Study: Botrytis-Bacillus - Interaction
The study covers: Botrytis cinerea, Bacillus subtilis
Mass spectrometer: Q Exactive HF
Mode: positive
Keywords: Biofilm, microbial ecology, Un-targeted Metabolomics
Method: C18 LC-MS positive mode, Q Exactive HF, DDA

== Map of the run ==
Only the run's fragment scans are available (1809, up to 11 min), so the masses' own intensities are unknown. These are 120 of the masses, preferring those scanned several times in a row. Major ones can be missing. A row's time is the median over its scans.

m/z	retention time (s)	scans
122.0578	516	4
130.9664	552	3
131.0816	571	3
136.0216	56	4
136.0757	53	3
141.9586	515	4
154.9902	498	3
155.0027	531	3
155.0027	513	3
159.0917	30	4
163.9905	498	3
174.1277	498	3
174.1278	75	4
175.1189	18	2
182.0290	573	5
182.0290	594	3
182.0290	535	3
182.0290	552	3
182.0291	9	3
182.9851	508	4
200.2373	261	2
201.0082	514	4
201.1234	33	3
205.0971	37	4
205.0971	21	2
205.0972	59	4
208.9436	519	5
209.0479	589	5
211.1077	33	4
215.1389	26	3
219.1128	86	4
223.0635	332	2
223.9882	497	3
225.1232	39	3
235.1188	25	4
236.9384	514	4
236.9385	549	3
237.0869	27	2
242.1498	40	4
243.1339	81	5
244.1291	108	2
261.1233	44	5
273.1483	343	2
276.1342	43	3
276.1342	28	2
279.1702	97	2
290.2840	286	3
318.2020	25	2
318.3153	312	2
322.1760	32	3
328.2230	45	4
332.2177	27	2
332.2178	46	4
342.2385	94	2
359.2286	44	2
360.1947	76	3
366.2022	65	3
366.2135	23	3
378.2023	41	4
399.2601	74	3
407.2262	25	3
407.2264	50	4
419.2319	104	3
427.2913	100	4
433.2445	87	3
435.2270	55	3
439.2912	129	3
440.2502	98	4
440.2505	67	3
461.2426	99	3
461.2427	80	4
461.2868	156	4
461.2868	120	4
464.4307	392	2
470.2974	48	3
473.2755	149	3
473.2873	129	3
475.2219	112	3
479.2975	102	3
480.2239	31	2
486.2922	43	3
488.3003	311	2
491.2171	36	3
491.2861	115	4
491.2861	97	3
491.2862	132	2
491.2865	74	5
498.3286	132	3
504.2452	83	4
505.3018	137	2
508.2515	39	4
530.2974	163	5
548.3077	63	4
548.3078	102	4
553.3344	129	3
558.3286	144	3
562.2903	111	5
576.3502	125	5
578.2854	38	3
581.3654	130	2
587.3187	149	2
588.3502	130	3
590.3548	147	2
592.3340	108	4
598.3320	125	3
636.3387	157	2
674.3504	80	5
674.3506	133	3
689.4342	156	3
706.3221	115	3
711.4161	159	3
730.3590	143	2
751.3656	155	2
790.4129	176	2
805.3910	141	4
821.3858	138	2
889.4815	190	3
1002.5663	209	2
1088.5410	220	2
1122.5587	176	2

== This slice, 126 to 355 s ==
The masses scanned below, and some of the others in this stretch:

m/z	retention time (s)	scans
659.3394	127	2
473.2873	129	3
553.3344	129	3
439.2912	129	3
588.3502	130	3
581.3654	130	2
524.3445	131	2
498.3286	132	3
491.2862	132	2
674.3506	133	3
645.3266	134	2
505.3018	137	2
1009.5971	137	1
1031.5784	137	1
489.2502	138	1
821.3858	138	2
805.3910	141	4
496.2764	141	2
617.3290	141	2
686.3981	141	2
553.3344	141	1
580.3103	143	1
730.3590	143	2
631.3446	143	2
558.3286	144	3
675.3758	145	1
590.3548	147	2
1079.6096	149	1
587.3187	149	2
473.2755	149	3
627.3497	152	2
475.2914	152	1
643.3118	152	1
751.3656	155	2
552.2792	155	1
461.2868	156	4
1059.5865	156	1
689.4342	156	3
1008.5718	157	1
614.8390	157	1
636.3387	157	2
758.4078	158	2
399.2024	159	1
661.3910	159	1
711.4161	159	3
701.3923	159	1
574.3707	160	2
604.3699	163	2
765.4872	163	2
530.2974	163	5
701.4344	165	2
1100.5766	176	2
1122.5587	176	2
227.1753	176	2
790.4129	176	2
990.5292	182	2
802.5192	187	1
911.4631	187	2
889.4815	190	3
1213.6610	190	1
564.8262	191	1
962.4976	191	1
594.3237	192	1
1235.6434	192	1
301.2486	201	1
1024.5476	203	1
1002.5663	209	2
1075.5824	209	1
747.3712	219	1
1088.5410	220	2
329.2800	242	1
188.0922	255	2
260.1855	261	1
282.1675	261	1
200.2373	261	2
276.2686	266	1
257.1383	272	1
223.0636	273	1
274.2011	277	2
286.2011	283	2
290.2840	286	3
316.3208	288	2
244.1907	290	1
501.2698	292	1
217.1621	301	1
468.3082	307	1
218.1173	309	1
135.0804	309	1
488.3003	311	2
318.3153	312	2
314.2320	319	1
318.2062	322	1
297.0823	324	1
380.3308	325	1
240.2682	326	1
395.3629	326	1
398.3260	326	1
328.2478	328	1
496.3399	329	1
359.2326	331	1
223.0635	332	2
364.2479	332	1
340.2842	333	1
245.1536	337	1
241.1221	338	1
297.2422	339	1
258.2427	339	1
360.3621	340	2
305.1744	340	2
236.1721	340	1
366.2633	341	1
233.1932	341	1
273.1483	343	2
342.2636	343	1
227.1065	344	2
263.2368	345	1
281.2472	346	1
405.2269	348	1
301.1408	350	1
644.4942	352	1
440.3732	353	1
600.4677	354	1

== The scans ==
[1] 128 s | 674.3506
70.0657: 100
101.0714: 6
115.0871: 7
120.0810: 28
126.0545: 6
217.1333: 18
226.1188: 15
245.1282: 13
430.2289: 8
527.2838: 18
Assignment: [M+H]+ of C32H47N7O9; a weak lead is CC(C)C(NC(=O)C(CO)NC(=O)C(CCC(N)=O)NC(=O)C1CCCN1C(=O)C1CCCN1C(=O)C(N)Cc1ccccc1)C(=O)O or something close to it. Estimated probability 0.69. Class: Polypeptides.
Annotated peaks:
  m/z 70.0657 C4H8N+
  m/z 101.0714 C4H9N2O+
  m/z 115.0871 C5H11N2O+
  m/z 120.0810 C8H10N+
  m/z 126.0545 C6H8NO2+
  m/z 217.1333 C13H17N2O+
  m/z 226.1188 C10H16N3O3+
  m/z 245.1282 C14H17N2O2+
  m/z 527.2838 C23H39N6O8+

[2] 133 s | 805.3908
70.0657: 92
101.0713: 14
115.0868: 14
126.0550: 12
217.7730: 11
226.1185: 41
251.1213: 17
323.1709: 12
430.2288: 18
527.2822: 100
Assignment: C37H57N8O10S+; most likely C37H56N8O10S as [M+H]+. No structure assigned. Estimated probability 0.78.
Structure candidates for C37H56N8O10S [M+H]+, most likely first:
  CSCCC(N)C(=O)NC(Cc1ccccc1)C(=O)N1CCCC1C(=O)N1CCCC1C(=O)NC(CCC(N)=O)C(=O)NC(CO)C(=O)NC(C(=O)O)C(C)C (in silico): 0.10
  not listed: 0.90
Annotated peaks:
  m/z 70.0657 C4H8N+
  m/z 101.0713 C4H9N2O+
  m/z 115.0868 C5H11N2O+
  m/z 126.0550 C6H8NO2+
  m/z 226.1185 C10H16N3O3+

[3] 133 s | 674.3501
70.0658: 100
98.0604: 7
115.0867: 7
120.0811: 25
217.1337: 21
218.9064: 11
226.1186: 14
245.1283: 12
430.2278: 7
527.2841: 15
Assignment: [M+H]+ of C32H47N7O9; a weak lead is CC(C)C(NC(=O)C(CO)NC(=O)C(CCC(N)=O)NC(=O)C1CCCN1C(=O)C1CCCN1C(=O)C(N)Cc1ccccc1)C(=O)O or something close to it. Estimated probability 0.69. Class: Polypeptides.
Annotated peaks:
  m/z 70.0658 C4H8N+
  m/z 98.0604 C5H8NO+
  m/z 115.0867 C5H11N2O+
  m/z 120.0811 C8H10N+
  m/z 217.1337 C13H17N2O+
  m/z 226.1186 C10H16N3O3+
  m/z 245.1283 C14H17N2O2+
  m/z 527.2841 C23H39N6O8+

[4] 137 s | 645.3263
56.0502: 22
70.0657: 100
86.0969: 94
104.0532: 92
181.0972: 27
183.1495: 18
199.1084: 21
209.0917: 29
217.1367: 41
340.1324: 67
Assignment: C28H49N6O9S+; most likely C28H48N6O9S as [M+H]+. No structure assigned. Estimated probability 0.88. Class: Polypeptides. This scan alone may not settle the call.
Structure candidates for C28H48N6O9S [M+H]+, most likely first:
  CCC(C)C(NC(=O)C(CCSC)NC(=O)C1CCCN1C(=O)C(N)CCC(=O)O)C(=O)NCC(=O)NC(C(=O)O)C(C)C: 0.29
  CSCCC(NC(=O)C1CCCN1C(=O)C(N)CCC(=O)O)C(=O)NC(CC(C)C)C(=O)NCC(=O)NC(C(=O)O)C(C)C (in silico): 0.05
  not listed: 0.66
Annotated peaks:
  m/z 56.0502 C3H6N+
  m/z 70.0657 C4H8N+
  m/z 86.0969 C5H12N+
  m/z 104.0532 C4H10NS+
  m/z 181.0972 C9H13N2O2+
  m/z 183.1495 C10H19N2O+
  m/z 199.1084 C9H15N2O3+
  m/z 209.0917 C10H13N2O3+
  m/z 217.1367 C10H21N2OS+

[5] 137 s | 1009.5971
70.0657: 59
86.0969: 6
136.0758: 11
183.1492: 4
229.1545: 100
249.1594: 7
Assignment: [2M+H]+ of C26H40N4O6; a weak lead is CCC(C)C(NC(=O)C1CCCN1C(=O)C(NC(=O)C(N)Cc1ccc(O)cc1)C(C)CC)C(=O)O or something close to it. This ion alone may not settle the call. Estimated probability 0.52.
Annotated peaks:
  m/z 70.0657 C4H8N+
  m/z 86.0969 C5H12N+
  m/z 136.0758 C8H10NO+
  m/z 229.1545 C11H21N2O3+
  m/z 249.1594 C14H21N2O2+

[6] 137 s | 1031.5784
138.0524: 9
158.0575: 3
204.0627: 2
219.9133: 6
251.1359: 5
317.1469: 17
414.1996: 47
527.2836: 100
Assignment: Elutes with scan 5, and together they fit one molecule, C26H40N4O6, as [2M+H]+ there and [2M+Na]+ here. The ion is then C52H80N8NaO12+.

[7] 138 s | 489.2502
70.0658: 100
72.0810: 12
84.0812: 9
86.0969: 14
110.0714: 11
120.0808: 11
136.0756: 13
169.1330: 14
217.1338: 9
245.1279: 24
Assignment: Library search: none. No formula scored well. By mass alone: 136.0756 C8H10NO+, 120.0808 C8H10N+, 110.0714 C5H8N3+, 86.0969 C5H12N+, 84.0812 C5H10N+, 72.0810 C4H10N+.

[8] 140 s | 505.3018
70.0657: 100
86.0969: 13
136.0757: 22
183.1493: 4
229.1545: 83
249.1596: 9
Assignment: Comes out with scan 5, and the two masses fit one molecule, C26H40N4O6, as [2M+H]+ there and [M+H]+ here. [M+H]+ of C26H40N4O6; a weak lead is CCC(C)C(NC(=O)C1CCCN1C(=O)C(NC(=O)C(N)Cc1ccc(O)cc1)C(C)CC)C(=O)O or something close to it. Estimated probability 0.53.
Annotated peaks:
  m/z 70.0657 C4H8N+
  m/z 86.0969 C5H12N+
  m/z 136.0757 C8H10NO+
  m/z 183.1493 C10H19N2O+
  m/z 229.1545 C11H21N2O3+
  m/z 249.1596 C14H21N2O2+

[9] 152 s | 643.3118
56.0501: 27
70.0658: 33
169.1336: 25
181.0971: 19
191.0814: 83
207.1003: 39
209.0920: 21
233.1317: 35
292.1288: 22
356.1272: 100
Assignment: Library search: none. Candidate ion formulas, none certain: C28H47N6O9S+ 0.09. By mass alone: 169.1336 C9H17N2O+.

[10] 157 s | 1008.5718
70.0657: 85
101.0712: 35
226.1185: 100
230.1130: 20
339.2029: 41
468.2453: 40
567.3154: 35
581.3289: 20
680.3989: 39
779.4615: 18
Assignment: [M+H]+ of C46H77N11O14; a weak lead is CCC(C)C(NC(=O)C(CCC(=O)O)NC(=O)C(CC(C)C)NC(=O)C(CCC(N)=O)NC(=O)C1CCCN1C(=O)C(N)C(C)C)C(=O)NC(C(=O)N1CCCC1C(=O)NC(CC(N)=O)C(=O)O)C(C)C or something close to it. Estimated probability 0.51.
Structure candidates for C46H77N11O14 [M+H]+, most likely first:
  CCC(C)C(NC(=O)C(CCC(=O)O)NC(=O)C(CC(C)C)NC(=O)C(CCC(N)=O)NC(=O)C1CCCN1C(=O)C(N)C(C)C)C(=O)NC(C(=O)N1CCCC1C(=O)NC(CC(N)=O)C(=O)O)C(C)C: 0.24
  not listed: 0.76
Annotated peaks:
  m/z 70.0657 C4H8N+
  m/z 101.0712 C4H9N2O+
  m/z 226.1185 C10H16N3O3+
  m/z 230.1130 C9H16N3O4+

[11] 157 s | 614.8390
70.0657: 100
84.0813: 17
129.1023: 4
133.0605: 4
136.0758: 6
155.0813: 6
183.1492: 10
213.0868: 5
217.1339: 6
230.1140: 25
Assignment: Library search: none. No formula scored well. By mass alone: 155.0813 C7H11N2O2+, 136.0758 C8H10NO+, 84.0813 C5H10N+, 70.0657 C4H8N+.

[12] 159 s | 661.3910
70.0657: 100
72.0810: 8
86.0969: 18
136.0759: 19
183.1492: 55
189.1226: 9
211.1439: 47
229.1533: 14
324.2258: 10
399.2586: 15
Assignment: Tentative composition C33H53N6O8+. This spectrum alone may not be enough to confirm it. Estimated probability 0.60.
Annotated peaks:
  m/z 70.0657 C4H8N+
  m/z 72.0810 C4H10N+
  m/z 86.0969 C5H12N+
  m/z 136.0759 C8H10NO+
  m/z 183.1492 C10H19N2O+
  m/z 211.1439 C11H19N2O2+

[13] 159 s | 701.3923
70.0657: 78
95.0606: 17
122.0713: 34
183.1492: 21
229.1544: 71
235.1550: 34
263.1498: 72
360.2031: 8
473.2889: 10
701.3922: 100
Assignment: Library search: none. No formula scored well. By mass alone: 122.0713 C6H8N3+, 95.0606 C5H7N2+, 70.0657 C4H8N+.

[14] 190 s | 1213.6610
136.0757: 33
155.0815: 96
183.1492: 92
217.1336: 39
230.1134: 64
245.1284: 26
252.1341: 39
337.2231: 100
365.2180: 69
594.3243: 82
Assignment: [M+H]+ of C61H88N12O14; a weak lead is CCC(C)C(NC(=O)C1CCCN1C(=O)CNC(=O)C1CCCN1C(=O)C(Cc1ccccc1)NC(=O)C1CCCN1C(=O)C(Cc1ccc(O)cc1)NC(=O)C(NC(=O)C(N)CC(C)C)C(C)C)C(=O)N1CCCC1C(=O)NC(CC(N)=O)C(=O)O or something close to it. Estimated probability 0.52.
Structure candidates for C61H88N12O14 [M+H]+, most likely first:
  CCC(C)C(NC(=O)C1CCCN1C(=O)CNC(=O)C1CCCN1C(=O)C(Cc1ccccc1)NC(=O)C1CCCN1C(=O)C(Cc1ccc(O)cc1)NC(=O)C(NC(=O)C(N)CC(C)C)C(C)C)C(=O)N1CCCC1C(=O)NC(CC(N)=O)C(=O)O: 0.29
  not listed: 0.71
Annotated peaks:
  m/z 136.0757 C8H10NO+
  m/z 155.0815 C7H11N2O2+
  m/z 183.1492 C10H19N2O+
  m/z 217.1336 C13H17N2O+
  m/z 230.1134 C9H16N3O4+
  m/z 245.1284 C14H17N2O2+
  m/z 252.1341 C12H18N3O3+

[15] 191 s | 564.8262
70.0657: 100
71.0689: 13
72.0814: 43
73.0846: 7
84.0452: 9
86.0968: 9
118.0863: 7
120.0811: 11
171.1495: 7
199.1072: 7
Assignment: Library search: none. No formula scored well. By mass alone: 171.1495 C9H19N2O+, 120.0811 C8H10N+, 118.0863 C5H12NO2+, 86.0968 C5H12N+.

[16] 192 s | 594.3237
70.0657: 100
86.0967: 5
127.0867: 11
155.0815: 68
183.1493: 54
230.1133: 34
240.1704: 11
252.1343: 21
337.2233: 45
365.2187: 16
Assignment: [M+H]+ of C27H43N7O8; a weak lead is CCC(C)C(NC(=O)C1CCCN1C(=O)CNC(=O)C1CCCN1)C(=O)N1CCCC1C(=O)NC(CC(N)=O)C(=O)O or something close to it. Estimated probability 0.60.
Annotated peaks:
  m/z 70.0657 C4H8N+
  m/z 86.0967 C5H12N+
  m/z 127.0867 C6H11N2O+
  m/z 155.0815 C7H11N2O2+
  m/z 183.1493 C10H19N2O+
  m/z 230.1133 C9H16N3O4+
  m/z 240.1704 C12H22N3O2+
  m/z 252.1343 C12H18N3O3+
  m/z 365.2187 C18H29N4O4+

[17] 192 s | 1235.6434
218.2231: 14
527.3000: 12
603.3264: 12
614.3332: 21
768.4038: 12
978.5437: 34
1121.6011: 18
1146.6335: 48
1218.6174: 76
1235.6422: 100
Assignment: Comes out with scan 14, and together they fit one molecule, C61H88N12O14, as [M+H]+ there and [M+Na]+ here. [M+Na]+ of C61H88N12O14; a weak lead is CCC(C)C(NC(=O)C1CCCN1C(=O)CNC(=O)C1CCCN1C(=O)C(Cc1ccccc1)NC(=O)C1CCCN1C(=O)C(Cc1ccc(O)cc1)NC(=O)C(NC(=O)C(N)CC(C)C)C(C)C)C(=O)N1CCCC1C(=O)NC(CC(N)=O)C(=O)O or something close to it. This ion alone may not settle the call. Estimated probability 0.51.
Annotated peaks:
  m/z 218.2231 C11H28N3O+
  m/z 1218.6174 C61H85N11NaO14+ (loss of NH3)
  m/z 1235.6422 precursor

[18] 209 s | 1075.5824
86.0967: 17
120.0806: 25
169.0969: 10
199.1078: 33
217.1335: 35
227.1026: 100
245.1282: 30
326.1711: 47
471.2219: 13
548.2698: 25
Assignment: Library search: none. No formula scored well. By mass alone: 169.0969 C8H13N2O2+, 120.0806 C8H10N+, 86.0967 C5H12N+.

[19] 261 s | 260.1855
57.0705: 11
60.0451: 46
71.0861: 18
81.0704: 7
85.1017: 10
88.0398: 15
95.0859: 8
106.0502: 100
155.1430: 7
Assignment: Ser-C10:0, C13H25NO4, [M+H]+, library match (level 2). SMILES C(CO)(NC(=O)CCCCCCCCC)C(=O)O.
Annotated peaks:
  m/z 57.0705 C4H9+ from *CCCC
  m/z 60.0451 C2H6NO+
  m/z 71.0861 C5H11+ from *CCCCC
  m/z 81.0704 C6H9+
  m/z 85.1017 C6H13+ from *CCCCCC
  m/z 88.0398 C3H6NO2+
  m/z 95.0859 C7H11+
  m/z 106.0502 C3H8NO3+
  m/z 155.1430 C10H19O+ from *C(=O)CCCCCCCCC

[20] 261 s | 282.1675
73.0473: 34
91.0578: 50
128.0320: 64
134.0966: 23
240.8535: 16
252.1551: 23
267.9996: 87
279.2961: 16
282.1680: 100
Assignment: Comes out with scan 19, and the two masses fit one molecule, C13H25NO4, as [M+H]+ there and [M+Na]+ here. That would make the ion C13H25NNaO4+.

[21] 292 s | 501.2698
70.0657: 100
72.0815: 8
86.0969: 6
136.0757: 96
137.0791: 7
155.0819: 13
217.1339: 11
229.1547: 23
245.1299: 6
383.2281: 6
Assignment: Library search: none. No formula scored well. By mass alone: 155.0819 C7H11N2O2+, 136.0757 C8H10NO+, 86.0969 C5H12N+.

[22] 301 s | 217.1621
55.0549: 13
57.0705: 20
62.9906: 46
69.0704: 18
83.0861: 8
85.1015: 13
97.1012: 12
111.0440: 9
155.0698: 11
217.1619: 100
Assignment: C12H25OS+; most likely C12H24OS as [M+H]+. No structure assigned. Estimated probability 0.77.
Structure candidates for C12H24OS [M+H]+, most likely first:
  CCCCCCCCCCCC=S=O (in silico): 0.17
  not listed: 0.83
Annotated peaks:
  m/z 55.0549 C4H7+
  m/z 57.0705 C4H9+
  m/z 62.9906 CH3OS+
  m/z 69.0704 C5H9+
  m/z 83.0861 C6H11+
  m/z 85.1015 C6H13+
  m/z 97.1012 C7H13+
  m/z 217.1619 precursor

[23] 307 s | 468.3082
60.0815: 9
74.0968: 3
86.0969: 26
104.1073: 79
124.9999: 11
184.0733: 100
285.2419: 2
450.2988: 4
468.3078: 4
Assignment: Lipid: LPC 14:0 (C22H46NO7P, [M+H]+).
Annotated peaks:
  m/z 60.0815 C3H10N+
  m/z 86.0969 C5H12N+
  m/z 104.1073 C5H14NO+
  m/z 124.9999 C2H6O4P+
  m/z 184.0733 C5H15NO4P+
  m/z 468.3078 precursor

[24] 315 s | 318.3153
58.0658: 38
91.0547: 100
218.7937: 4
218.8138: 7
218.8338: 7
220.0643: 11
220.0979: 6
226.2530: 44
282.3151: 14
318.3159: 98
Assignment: Likely Benzalkonium, CCCCCCCCCCCCC[N+](C)(C)Cc1ccccc1 or a close isomer (C22H40N, [M]+). Estimated probability 0.78. Class: Benzene and substituted derivatives.
Annotated peaks:
  m/z 58.0658 C3H8N+
  m/z 91.0547 C7H7+
  m/z 226.2530 C15H32N+ (loss of C7H8)
  m/z 318.3159 precursor

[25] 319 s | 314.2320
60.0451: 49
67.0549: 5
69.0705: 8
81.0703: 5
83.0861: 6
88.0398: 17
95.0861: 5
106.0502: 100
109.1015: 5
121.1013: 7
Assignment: The ion is C17H32NO4+. Estimated probability 0.99. Class: Carboxylic acids and derivatives.
Annotated peaks:
  m/z 60.0451 C2H6NO+
  m/z 67.0549 C5H7+
  m/z 69.0705 C5H9+
  m/z 81.0703 C6H9+
  m/z 83.0861 C6H11+
  m/z 88.0398 C3H6NO2+
  m/z 95.0861 C7H11+
  m/z 106.0502 C3H8NO3+
  m/z 109.1015 C8H13+
  m/z 121.1013 C9H13+

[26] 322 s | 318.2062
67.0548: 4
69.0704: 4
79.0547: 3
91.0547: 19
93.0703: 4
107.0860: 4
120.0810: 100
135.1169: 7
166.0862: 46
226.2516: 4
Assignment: The ion is C19H28NO3+. Estimated probability 1.00. Class: Carboxylic acids and derivatives.
Annotated peaks:
  m/z 91.0547 C7H7+
  m/z 93.0703 C7H9+
  m/z 120.0810 C8H10N+
  m/z 135.1169 C10H15+
  m/z 166.0862 C9H12NO2+

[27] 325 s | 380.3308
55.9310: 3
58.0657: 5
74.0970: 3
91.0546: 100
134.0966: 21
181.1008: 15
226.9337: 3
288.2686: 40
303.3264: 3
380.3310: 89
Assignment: C27H42N+; most likely C27H42N as [M]+. No structure assigned. Estimated probability 0.98. Class: Benzene and substituted derivatives.
Structure candidates for C27H42N [M]+, most likely first:
  dibenzyl-dodecyl-methylazanium, CCCCCCCCCCCC[N+](C)(Cc1ccccc1)Cc1ccccc1: 0.48
  not listed: 0.52
Annotated peaks:
  m/z 58.0657 C3H8N+
  m/z 91.0546 C7H7+
  m/z 134.0966 C9H12N+
  m/z 181.1008 C14H13+
  m/z 288.2686 C20H34N+ (loss of C7H8)
  m/z 380.3310 precursor

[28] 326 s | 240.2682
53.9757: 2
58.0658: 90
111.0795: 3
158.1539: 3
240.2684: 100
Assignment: C16H34N+; most likely C16H33N as [M+H]+. No structure assigned. Estimated probability 0.78.
Annotated peaks:
  m/z 58.0658 C3H8N+
  m/z 240.2684 precursor

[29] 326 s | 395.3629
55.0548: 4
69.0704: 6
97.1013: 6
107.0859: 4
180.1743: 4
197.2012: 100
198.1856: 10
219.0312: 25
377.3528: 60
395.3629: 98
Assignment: Tentative composition C24H47N2O2+. Estimated probability 0.78.
Annotated peaks:
  m/z 69.0704 C5H9+
  m/z 97.1013 C7H13+
  m/z 180.1743 C12H22N+
  m/z 197.2012 C12H25N2+
  m/z 198.1856 C12H24NO+
  m/z 377.3528 C24H45N2O+ (loss of H2O)
  m/z 395.3629 precursor

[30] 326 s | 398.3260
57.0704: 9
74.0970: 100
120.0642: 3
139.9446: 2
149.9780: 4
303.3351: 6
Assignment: The ion is C23H44NO4+. Estimated probability 0.95.
Annotated peaks:
  m/z 57.0704 C4H9+
  m/z 74.0970 C4H12N+

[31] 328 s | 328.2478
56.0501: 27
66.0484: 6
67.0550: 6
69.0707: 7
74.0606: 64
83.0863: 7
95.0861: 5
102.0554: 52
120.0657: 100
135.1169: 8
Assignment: C18H34NO4+; most likely C18H33NO4 as [M+H]+. No structure assigned. Estimated probability 0.93. Class: Carboxylic acids and derivatives.
Annotated peaks:
  m/z 56.0501 C3H6N+
  m/z 67.0550 C5H7+
  m/z 69.0707 C5H9+
  m/z 74.0606 C3H8NO+
  m/z 83.0863 C6H11+
  m/z 95.0861 C7H11+
  m/z 102.0554 C4H8NO2+
  m/z 120.0657 C4H10NO3+
  m/z 135.1169 C10H15+

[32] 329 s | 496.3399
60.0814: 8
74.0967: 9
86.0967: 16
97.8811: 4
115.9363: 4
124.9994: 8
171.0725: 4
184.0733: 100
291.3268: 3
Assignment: The ion is C24H51NO7P+. Estimated probability 1.00. Class: Glycerophospholipids.
Annotated peaks:
  m/z 60.0814 C3H10N+
  m/z 74.0967 C4H12N+
  m/z 86.0967 C5H12N+
  m/z 124.9994 C2H6O4P+
  m/z 184.0733 C5H15NO4P+

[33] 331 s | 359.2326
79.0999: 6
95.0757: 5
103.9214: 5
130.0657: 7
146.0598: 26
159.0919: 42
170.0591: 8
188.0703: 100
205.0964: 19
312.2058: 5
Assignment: [M+H]+, C21H30N2O3, CCCCCCCCCC(=O)NC(Cc1c[nH]c2ccccc12)C(=O)O, C10:0 N-Acyl Tryptophan [level 2].
Annotated peaks:
  m/z 130.0657 C9H8N+ indolylmethyl (quinolinium)
  m/z 146.0598 C9H8NO+
  m/z 159.0919 C10H11N2+ tryptophan immonium
  m/z 188.0703 C11H10NO2+ from *C(Cc1c[nH]c2ccccc12)C(=O)O

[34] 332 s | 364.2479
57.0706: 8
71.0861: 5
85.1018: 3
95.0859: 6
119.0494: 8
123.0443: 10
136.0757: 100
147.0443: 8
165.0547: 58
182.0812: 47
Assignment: C21H33NO4, seen as [M+H]+. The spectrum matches N-Dodecanoyl-L-Tyrosine, CCCCCCCCCCCC(=O)NC(Cc1ccc(O)cc1)C(=O)O (MSI level 2). Branching and double-bond position are not determined by this spectrum. Class: Organic acids and derivatives / Carboxylic acids and derivatives.
Annotated peaks:
  m/z 57.0706 C4H9+
  m/z 71.0861 C5H11+
  m/z 85.1018 C6H13+
  m/z 95.0859 C7H11+
  m/z 119.0494 C8H7O+
  m/z 123.0443 C7H7O2+
  m/z 136.0757 C8H10NO+
  m/z 147.0443 C9H7O2+
  m/z 165.0547 C9H9O3+
  m/z 182.0812 C9H12NO3+

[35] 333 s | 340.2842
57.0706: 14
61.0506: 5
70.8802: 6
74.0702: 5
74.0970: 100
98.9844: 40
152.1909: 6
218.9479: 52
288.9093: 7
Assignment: The ion is C20H38NO3+. Estimated probability 0.96.
Structure candidates for C20H37NO3 [M+H]+, most likely first:
  16-(butylamino)-16-oxohexadec-11-enoic acid, CCCCNC(=O)CCCC=CCCCCCCCCCC(=O)O: 0.38
  not listed: 0.62
Annotated peaks:
  m/z 57.0706 C4H9+
  m/z 74.0970 C4H12N+

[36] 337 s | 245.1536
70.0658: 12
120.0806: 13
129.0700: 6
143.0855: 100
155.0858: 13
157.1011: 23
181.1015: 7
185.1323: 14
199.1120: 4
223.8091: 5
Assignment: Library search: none. No formula scored well. Mass differences fit C2H4O2 to 185.1323. By mass alone: 157.1011 C12H13+, 155.0858 C12H11+, 143.0855 C11H11+, 129.0700 C10H9+.

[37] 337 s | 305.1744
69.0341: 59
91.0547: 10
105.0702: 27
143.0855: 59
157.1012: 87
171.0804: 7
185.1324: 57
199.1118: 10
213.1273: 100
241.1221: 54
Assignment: The ion is C18H25O4+. Estimated probability 0.99.
Annotated peaks:
  m/z 69.0341 C4H5O+
  m/z 91.0547 C7H7+
  m/z 105.0702 C8H9+
  m/z 143.0855 C11H11+
  m/z 157.1012 C12H13+
  m/z 171.0804 C12H11O+
  m/z 185.1324 C14H17+
  m/z 199.1118 C14H15O+
  m/z 213.1273 C15H17O+ (loss of C3H8O3)
  m/z 241.1221 C16H17O2+

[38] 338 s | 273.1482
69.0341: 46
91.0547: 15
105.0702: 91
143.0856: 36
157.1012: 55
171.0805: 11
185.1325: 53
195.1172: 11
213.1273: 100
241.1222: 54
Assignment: The ion is C17H21O3+. Estimated probability 0.99.
Annotated peaks:
  m/z 69.0341 C4H5O+
  m/z 91.0547 C7H7+
  m/z 105.0702 C8H9+
  m/z 143.0856 C11H11+
  m/z 157.1012 C12H13+
  m/z 171.0805 C12H11O+
  m/z 185.1325 C14H17+ (loss of C3H4O3)
  m/z 195.1172 C15H15+ (loss of C2H6O3)
  m/z 213.1273 C15H17O+ (loss of C2H4O2)
  m/z 241.1222 C16H17O2+ (loss of CH4O)

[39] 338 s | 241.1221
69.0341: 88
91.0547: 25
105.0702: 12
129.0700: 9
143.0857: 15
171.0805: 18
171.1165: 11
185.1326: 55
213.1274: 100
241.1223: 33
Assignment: The ion is C16H17O2+. Estimated probability 1.00.
Annotated peaks:
  m/z 69.0341 C4H5O+
  m/z 91.0547 C7H7+
  m/z 105.0702 C8H9+
  m/z 129.0700 C10H9+
  m/z 143.0857 C11H11+ (loss of C5H6O2)
  m/z 171.0805 C12H11O+ (loss of C4H6O)
  m/z 171.1165 C13H15+ (loss of C3H2O2)
  m/z 185.1326 C14H17+ (loss of C2O2)
  m/z 213.1274 C15H17O+ (loss of CO)
  m/z 241.1223 precursor

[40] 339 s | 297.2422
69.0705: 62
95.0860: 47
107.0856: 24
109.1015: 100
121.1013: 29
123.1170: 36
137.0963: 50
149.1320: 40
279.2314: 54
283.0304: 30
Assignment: The ion is C18H33O3+. Estimated probability 1.00.
Annotated peaks:
  m/z 69.0705 C5H9+
  m/z 95.0860 C7H11+
  m/z 107.0856 C8H11+
  m/z 109.1015 C8H13+
  m/z 121.1013 C9H13+
  m/z 123.1170 C9H15+
  m/z 137.0963 C9H13O+
  m/z 149.1320 C11H17+
  m/z 279.2314 C18H31O2+ (loss of H2O)

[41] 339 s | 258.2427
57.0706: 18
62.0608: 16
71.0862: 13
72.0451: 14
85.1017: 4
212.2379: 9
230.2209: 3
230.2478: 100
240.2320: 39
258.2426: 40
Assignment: C15H32NO2+; most likely C15H31NO2 as [M+H]+. No structure assigned. Estimated probability 0.93. Class: Carboxylic acids and derivatives.
Structure candidates for C15H31NO2 [M+H]+, most likely first:
  CCCCCCCCCCCCN(C=O)CCO (in silico): 0.20
  not listed: 0.80
Annotated peaks:
  m/z 57.0706 C4H9+
  m/z 62.0608 C2H8NO+
  m/z 71.0862 C5H11+
  m/z 72.0451 C3H6NO+
  m/z 85.1017 C6H13+
  m/z 212.2379 C14H30N+ (loss of CH2O2)
  m/z 230.2478 C14H32NO+ (loss of CO)
  m/z 240.2320 C15H30NO+ (loss of H2O)
  m/z 258.2426 precursor

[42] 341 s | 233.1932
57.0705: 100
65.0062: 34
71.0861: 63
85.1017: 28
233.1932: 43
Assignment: C13H29OS+; most likely C13H28OS as [M+H]+. No structure assigned. Estimated probability 0.98.
Structure candidates for C13H28OS [M+H]+, most likely first:
  1-methylsulfinyldodecane, CCCCCCCCCCCCS(C)=O: 0.47
  not listed: 0.53
Annotated peaks:
  m/z 57.0705 C4H9+
  m/z 65.0062 CH5OS+
  m/z 71.0861 C5H11+
  m/z 85.1017 C6H13+
  m/z 233.1932 precursor

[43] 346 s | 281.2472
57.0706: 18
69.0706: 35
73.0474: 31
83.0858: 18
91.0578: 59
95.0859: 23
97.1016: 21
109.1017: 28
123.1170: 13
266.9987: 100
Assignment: The ion is C18H33O2+.

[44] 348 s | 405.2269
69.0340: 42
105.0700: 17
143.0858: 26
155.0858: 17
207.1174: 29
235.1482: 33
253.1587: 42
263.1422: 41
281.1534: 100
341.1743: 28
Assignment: C23H33O6+; most likely C23H32O6 as [M+H]+. No structure assigned. Estimated probability 0.79.
Annotated peaks:
  m/z 69.0340 C4H5O+
  m/z 105.0700 C8H9+
  m/z 143.0858 C11H11+
  m/z 155.0858 C12H11+
  m/z 207.1174 C16H15+
  m/z 253.1587 C18H21O+
  m/z 341.1743 C21H25O4+

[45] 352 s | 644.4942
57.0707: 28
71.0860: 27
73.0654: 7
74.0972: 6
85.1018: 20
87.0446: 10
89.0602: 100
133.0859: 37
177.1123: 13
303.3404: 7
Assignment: [M+NH4]+ of C32H66O11; a weak lead is CCCCCCCCCCCCOCCOCCOCCOCCOCCOCCOCCOCCOCCOCCO or something close to it. Estimated probability 0.53. Class: Organooxygen compounds.
Annotated peaks:
  m/z 57.0707 C4H9+
  m/z 71.0860 C5H11+
  m/z 73.0654 C4H9O+
  m/z 85.1018 C6H13+
  m/z 87.0446 C4H7O2+
  m/z 89.0602 C4H9O2+
  m/z 133.0859 C6H13O3+
  m/z 177.1123 C8H17O4+

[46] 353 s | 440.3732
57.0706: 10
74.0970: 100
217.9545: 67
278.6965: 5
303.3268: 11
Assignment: Tentative composition C26H50NO4+. Estimated probability 0.87.
Annotated peaks:
  m/z 57.0706 C4H9+
  m/z 74.0970 C4H12N+

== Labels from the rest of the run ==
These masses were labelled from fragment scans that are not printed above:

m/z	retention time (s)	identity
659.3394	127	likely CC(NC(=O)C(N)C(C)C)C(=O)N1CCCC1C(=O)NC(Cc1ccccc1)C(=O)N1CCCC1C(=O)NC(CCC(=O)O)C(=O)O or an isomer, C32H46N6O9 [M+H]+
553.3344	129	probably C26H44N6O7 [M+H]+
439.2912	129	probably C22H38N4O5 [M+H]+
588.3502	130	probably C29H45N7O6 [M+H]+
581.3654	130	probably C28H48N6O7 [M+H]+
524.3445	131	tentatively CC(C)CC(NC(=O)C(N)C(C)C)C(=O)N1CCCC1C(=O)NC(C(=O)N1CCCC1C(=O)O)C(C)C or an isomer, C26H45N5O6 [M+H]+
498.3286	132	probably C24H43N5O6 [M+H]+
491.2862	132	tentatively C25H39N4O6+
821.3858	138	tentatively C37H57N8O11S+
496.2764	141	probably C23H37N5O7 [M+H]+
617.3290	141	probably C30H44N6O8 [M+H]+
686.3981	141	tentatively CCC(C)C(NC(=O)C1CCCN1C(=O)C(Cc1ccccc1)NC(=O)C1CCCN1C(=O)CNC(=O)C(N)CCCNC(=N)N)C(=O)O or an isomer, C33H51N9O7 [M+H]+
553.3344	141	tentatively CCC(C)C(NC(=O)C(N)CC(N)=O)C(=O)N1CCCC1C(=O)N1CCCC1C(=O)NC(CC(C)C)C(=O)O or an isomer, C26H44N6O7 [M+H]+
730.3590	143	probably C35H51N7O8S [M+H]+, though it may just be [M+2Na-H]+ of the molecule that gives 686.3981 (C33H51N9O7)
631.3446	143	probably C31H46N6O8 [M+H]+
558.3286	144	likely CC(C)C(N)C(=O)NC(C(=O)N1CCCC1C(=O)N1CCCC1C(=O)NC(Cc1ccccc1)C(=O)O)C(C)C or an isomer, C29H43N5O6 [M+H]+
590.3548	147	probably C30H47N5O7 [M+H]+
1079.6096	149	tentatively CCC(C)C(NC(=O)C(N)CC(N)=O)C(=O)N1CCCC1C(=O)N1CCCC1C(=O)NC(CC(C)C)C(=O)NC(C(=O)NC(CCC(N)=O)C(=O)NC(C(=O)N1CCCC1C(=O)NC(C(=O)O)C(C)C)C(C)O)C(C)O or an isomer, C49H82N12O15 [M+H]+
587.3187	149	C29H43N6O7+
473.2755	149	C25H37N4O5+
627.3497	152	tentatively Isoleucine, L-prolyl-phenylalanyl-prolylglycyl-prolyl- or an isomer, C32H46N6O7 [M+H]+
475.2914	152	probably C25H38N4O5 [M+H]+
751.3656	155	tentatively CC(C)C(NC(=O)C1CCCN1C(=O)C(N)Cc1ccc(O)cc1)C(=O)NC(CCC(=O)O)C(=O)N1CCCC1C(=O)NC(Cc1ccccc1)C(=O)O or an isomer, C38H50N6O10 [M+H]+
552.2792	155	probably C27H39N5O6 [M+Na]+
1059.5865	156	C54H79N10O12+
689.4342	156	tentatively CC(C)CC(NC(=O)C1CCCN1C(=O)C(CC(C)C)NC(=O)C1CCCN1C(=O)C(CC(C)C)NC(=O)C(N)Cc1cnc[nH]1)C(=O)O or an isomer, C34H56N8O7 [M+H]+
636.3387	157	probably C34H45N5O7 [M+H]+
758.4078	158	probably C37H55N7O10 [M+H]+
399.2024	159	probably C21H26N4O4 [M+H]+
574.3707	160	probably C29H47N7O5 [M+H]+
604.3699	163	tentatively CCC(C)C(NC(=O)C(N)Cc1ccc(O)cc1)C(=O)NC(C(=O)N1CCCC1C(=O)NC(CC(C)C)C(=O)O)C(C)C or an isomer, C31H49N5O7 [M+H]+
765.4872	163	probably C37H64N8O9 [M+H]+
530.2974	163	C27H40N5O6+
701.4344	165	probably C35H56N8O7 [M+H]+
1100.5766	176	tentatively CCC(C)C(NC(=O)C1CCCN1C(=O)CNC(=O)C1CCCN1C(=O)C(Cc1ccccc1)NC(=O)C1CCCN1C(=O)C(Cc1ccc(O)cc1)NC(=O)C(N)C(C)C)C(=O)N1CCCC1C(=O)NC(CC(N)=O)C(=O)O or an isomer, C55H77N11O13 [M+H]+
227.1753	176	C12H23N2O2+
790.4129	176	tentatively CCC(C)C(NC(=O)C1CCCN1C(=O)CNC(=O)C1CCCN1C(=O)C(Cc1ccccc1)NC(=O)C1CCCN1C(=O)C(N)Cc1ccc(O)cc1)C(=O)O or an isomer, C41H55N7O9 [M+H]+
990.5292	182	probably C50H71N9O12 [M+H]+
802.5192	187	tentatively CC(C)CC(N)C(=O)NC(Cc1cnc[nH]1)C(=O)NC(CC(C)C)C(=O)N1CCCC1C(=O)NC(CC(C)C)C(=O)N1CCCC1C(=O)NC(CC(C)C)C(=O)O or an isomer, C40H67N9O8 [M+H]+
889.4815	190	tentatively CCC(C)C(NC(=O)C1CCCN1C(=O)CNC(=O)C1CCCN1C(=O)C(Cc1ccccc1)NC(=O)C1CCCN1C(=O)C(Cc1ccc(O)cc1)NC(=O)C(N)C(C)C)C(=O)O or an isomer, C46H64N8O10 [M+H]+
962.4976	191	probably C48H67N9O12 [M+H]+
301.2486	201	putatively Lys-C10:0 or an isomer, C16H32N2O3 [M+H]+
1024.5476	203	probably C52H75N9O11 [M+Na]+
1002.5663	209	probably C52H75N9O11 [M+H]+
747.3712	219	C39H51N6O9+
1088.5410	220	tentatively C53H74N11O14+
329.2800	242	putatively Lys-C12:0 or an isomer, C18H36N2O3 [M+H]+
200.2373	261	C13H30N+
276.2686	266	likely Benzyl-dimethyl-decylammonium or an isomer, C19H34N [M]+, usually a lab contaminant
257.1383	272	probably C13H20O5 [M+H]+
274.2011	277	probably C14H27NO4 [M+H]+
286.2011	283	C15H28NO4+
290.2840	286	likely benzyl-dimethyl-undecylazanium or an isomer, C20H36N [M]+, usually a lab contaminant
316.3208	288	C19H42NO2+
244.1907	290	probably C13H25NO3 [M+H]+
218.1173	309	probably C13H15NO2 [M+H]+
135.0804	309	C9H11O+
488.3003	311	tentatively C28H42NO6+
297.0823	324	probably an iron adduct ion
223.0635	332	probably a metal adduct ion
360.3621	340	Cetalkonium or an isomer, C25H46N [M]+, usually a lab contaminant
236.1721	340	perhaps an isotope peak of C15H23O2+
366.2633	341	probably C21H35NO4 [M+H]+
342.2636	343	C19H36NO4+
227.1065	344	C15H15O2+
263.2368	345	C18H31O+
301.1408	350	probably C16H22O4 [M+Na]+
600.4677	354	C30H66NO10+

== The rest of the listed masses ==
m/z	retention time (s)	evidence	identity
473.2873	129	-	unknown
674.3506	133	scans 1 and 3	tentatively CC(C)C(NC(=O)C(CO)NC(=O)C(CCC(N)=O)NC(=O)C1CCCN1C(=O)C1CCCN1C(=O)C(N)Cc1ccccc1)C(=O)O or an isomer, C32H47N7O9 [M+H]+
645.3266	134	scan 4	probably C28H48N6O9S [M+H]+
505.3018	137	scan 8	tentatively CCC(C)C(NC(=O)C1CCCN1C(=O)C(NC(=O)C(N)Cc1ccc(O)cc1)C(C)CC)C(=O)O or an isomer, C26H40N4O6 [M+H]+
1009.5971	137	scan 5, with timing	probably [2M+H]+ of the molecule that gives 505.3018 (C26H40N4O6)
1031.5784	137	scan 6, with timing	probably [2M+Na]+ of the molecule that gives 505.3018 (C26H40N4O6)
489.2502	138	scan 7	unknown
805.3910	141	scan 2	probably C37H56N8O10S [M+H]+
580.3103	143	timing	probably [M+Na]+ of the molecule that gives 558.3286 (C29H43N5O6)
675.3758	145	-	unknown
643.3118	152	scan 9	unknown
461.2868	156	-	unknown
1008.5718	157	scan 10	tentatively CCC(C)C(NC(=O)C(CCC(=O)O)NC(=O)C(CC(C)C)NC(=O)C(CCC(N)=O)NC(=O)C1CCCN1C(=O)C(N)C(C)C)C(=O)NC(C(=O)N1CCCC1C(=O)NC(CC(N)=O)C(=O)O)C(C)C or an isomer, C46H77N11O14 [M+H]+
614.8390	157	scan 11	unknown
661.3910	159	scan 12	tentatively C33H53N6O8+
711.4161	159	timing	probably [M+Na]+ of the molecule that gives 689.4342 (C34H56N8O7)
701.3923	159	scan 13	unknown
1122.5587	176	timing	probably [M+Na]+ of the molecule that gives 1100.5766 (C55H77N11O13)
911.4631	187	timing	probably [M+Na]+ of the molecule that gives 889.4815 (C46H64N8O10)
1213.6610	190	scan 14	tentatively CCC(C)C(NC(=O)C1CCCN1C(=O)CNC(=O)C1CCCN1C(=O)C(Cc1ccccc1)NC(=O)C1CCCN1C(=O)C(Cc1ccc(O)cc1)NC(=O)C(NC(=O)C(N)CC(C)C)C(C)C)C(=O)N1CCCC1C(=O)NC(CC(N)=O)C(=O)O or an isomer, C61H88N12O14 [M+H]+
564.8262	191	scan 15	unknown
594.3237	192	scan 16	tentatively CCC(C)C(NC(=O)C1CCCN1C(=O)CNC(=O)C1CCCN1)C(=O)N1CCCC1C(=O)NC(CC(N)=O)C(=O)O or an isomer, C27H43N7O8 [M+H]+
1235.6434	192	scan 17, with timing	probably [M+Na]+ of the molecule that gives 1213.6610 (C61H88N12O14)
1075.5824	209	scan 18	unknown
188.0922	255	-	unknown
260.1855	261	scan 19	putatively Ser-C10:0, C13H25NO4 [M+H]+
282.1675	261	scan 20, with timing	probably [M+Na]+ of the molecule that gives 260.1855 (putatively Ser-C10:0)
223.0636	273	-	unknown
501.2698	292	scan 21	unknown
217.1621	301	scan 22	probably C12H24OS [M+H]+
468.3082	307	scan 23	LPC 14:0, C22H46NO7P [M+H]+
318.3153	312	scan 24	likely Benzalkonium or an isomer, C22H40N [M]+, usually a lab contaminant
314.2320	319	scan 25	C17H32NO4+
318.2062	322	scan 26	C19H28NO3+
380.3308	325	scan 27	probably C27H42N [M]+
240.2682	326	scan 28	probably C16H33N [M+H]+
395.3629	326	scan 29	tentatively C24H47N2O2+
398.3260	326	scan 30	C23H44NO4+
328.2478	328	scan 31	probably C18H33NO4 [M+H]+
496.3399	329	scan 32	C24H51NO7P+
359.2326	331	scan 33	putatively C10:0 N-Acyl Tryptophan, C21H30N2O3 [M+H]+
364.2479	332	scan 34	putatively N-Dodecanoyl-L-Tyrosine or an isomer, C21H33NO4 [M+H]+
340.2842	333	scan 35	C20H38NO3+
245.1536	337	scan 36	unknown
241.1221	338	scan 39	C16H17O2+
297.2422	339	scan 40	C18H33O3+
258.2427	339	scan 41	probably C15H31NO2 [M+H]+
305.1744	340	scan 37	C18H25O4+
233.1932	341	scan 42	probably C13H28OS [M+H]+
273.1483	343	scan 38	C17H21O3+
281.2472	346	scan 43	probably C18H33O2+
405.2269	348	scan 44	probably C23H32O6 [M+H]+
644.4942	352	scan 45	tentatively CCCCCCCCCCCCOCCOCCOCCOCCOCCOCCOCCOCCOCCOCCO or an isomer, C32H66O11 [M+NH4]+, usually a lab contaminant
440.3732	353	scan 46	tentatively C26H50NO4+

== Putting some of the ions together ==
- At 137 s, 3 masses probably come from one molecule, tentatively CCC(C)C(NC(=O)C1CCCN1C(=O)C(NC(=O)C(N)Cc1ccc(O)cc1)C(C)CC)C(=O)O or an isomer (C26H40N4O6): 505.3018 [M+H]+, 1009.5971 [2M+H]+ and 1031.5784 [2M+Na]+.
- At 144 s, 2 masses probably come from one molecule, likely CC(C)C(N)C(=O)NC(C(=O)N1CCCC1C(=O)N1CCCC1C(=O)NC(Cc1ccccc1)C(=O)O)C(C)C or an isomer (C29H43N5O6): 558.3286 [M+H]+ and 580.3103 [M+Na]+.
- At 156 s, 2 masses probably come from one molecule, tentatively CC(C)CC(NC(=O)C1CCCN1C(=O)C(CC(C)C)NC(=O)C1CCCN1C(=O)C(CC(C)C)NC(=O)C(N)Cc1cnc[nH]1)C(=O)O or an isomer (C34H56N8O7): 689.4342 [M+H]+ and 711.4161 [M+Na]+.
- At 176 s, 2 masses probably come from one molecule, tentatively CCC(C)C(NC(=O)C1CCCN1C(=O)CNC(=O)C1CCCN1C(=O)C(Cc1ccccc1)NC(=O)C1CCCN1C(=O)C(Cc1ccc(O)cc1)NC(=O)C(N)C(C)C)C(=O)N1CCCC1C(=O)NC(CC(N)=O)C(=O)O or an isomer (C55H77N11O13): 1100.5766 [M+H]+ and 1122.5587 [M+Na]+.
- At 190 s, 2 masses probably come from one molecule, tentatively CCC(C)C(NC(=O)C1CCCN1C(=O)CNC(=O)C1CCCN1C(=O)C(Cc1ccccc1)NC(=O)C1CCCN1C(=O)C(Cc1ccc(O)cc1)NC(=O)C(N)C(C)C)C(=O)O or an isomer (C46H64N8O10): 889.4815 [M+H]+ and 911.4631 [M+Na]+.
- At 190 s, 2 masses probably come from one molecule, tentatively CCC(C)C(NC(=O)C1CCCN1C(=O)CNC(=O)C1CCCN1C(=O)C(Cc1ccccc1)NC(=O)C1CCCN1C(=O)C(Cc1ccc(O)cc1)NC(=O)C(NC(=O)C(N)CC(C)C)C(C)C)C(=O)N1CCCC1C(=O)NC(CC(N)=O)C(=O)O or an isomer (C61H88N12O14): 1213.6610 [M+H]+ and 1235.6434 [M+Na]+.
- At 261 s, 2 masses probably come from one molecule, putatively Ser-C10:0 (C13H25NO4): 260.1855 [M+H]+ and 282.1675 [M+Na]+.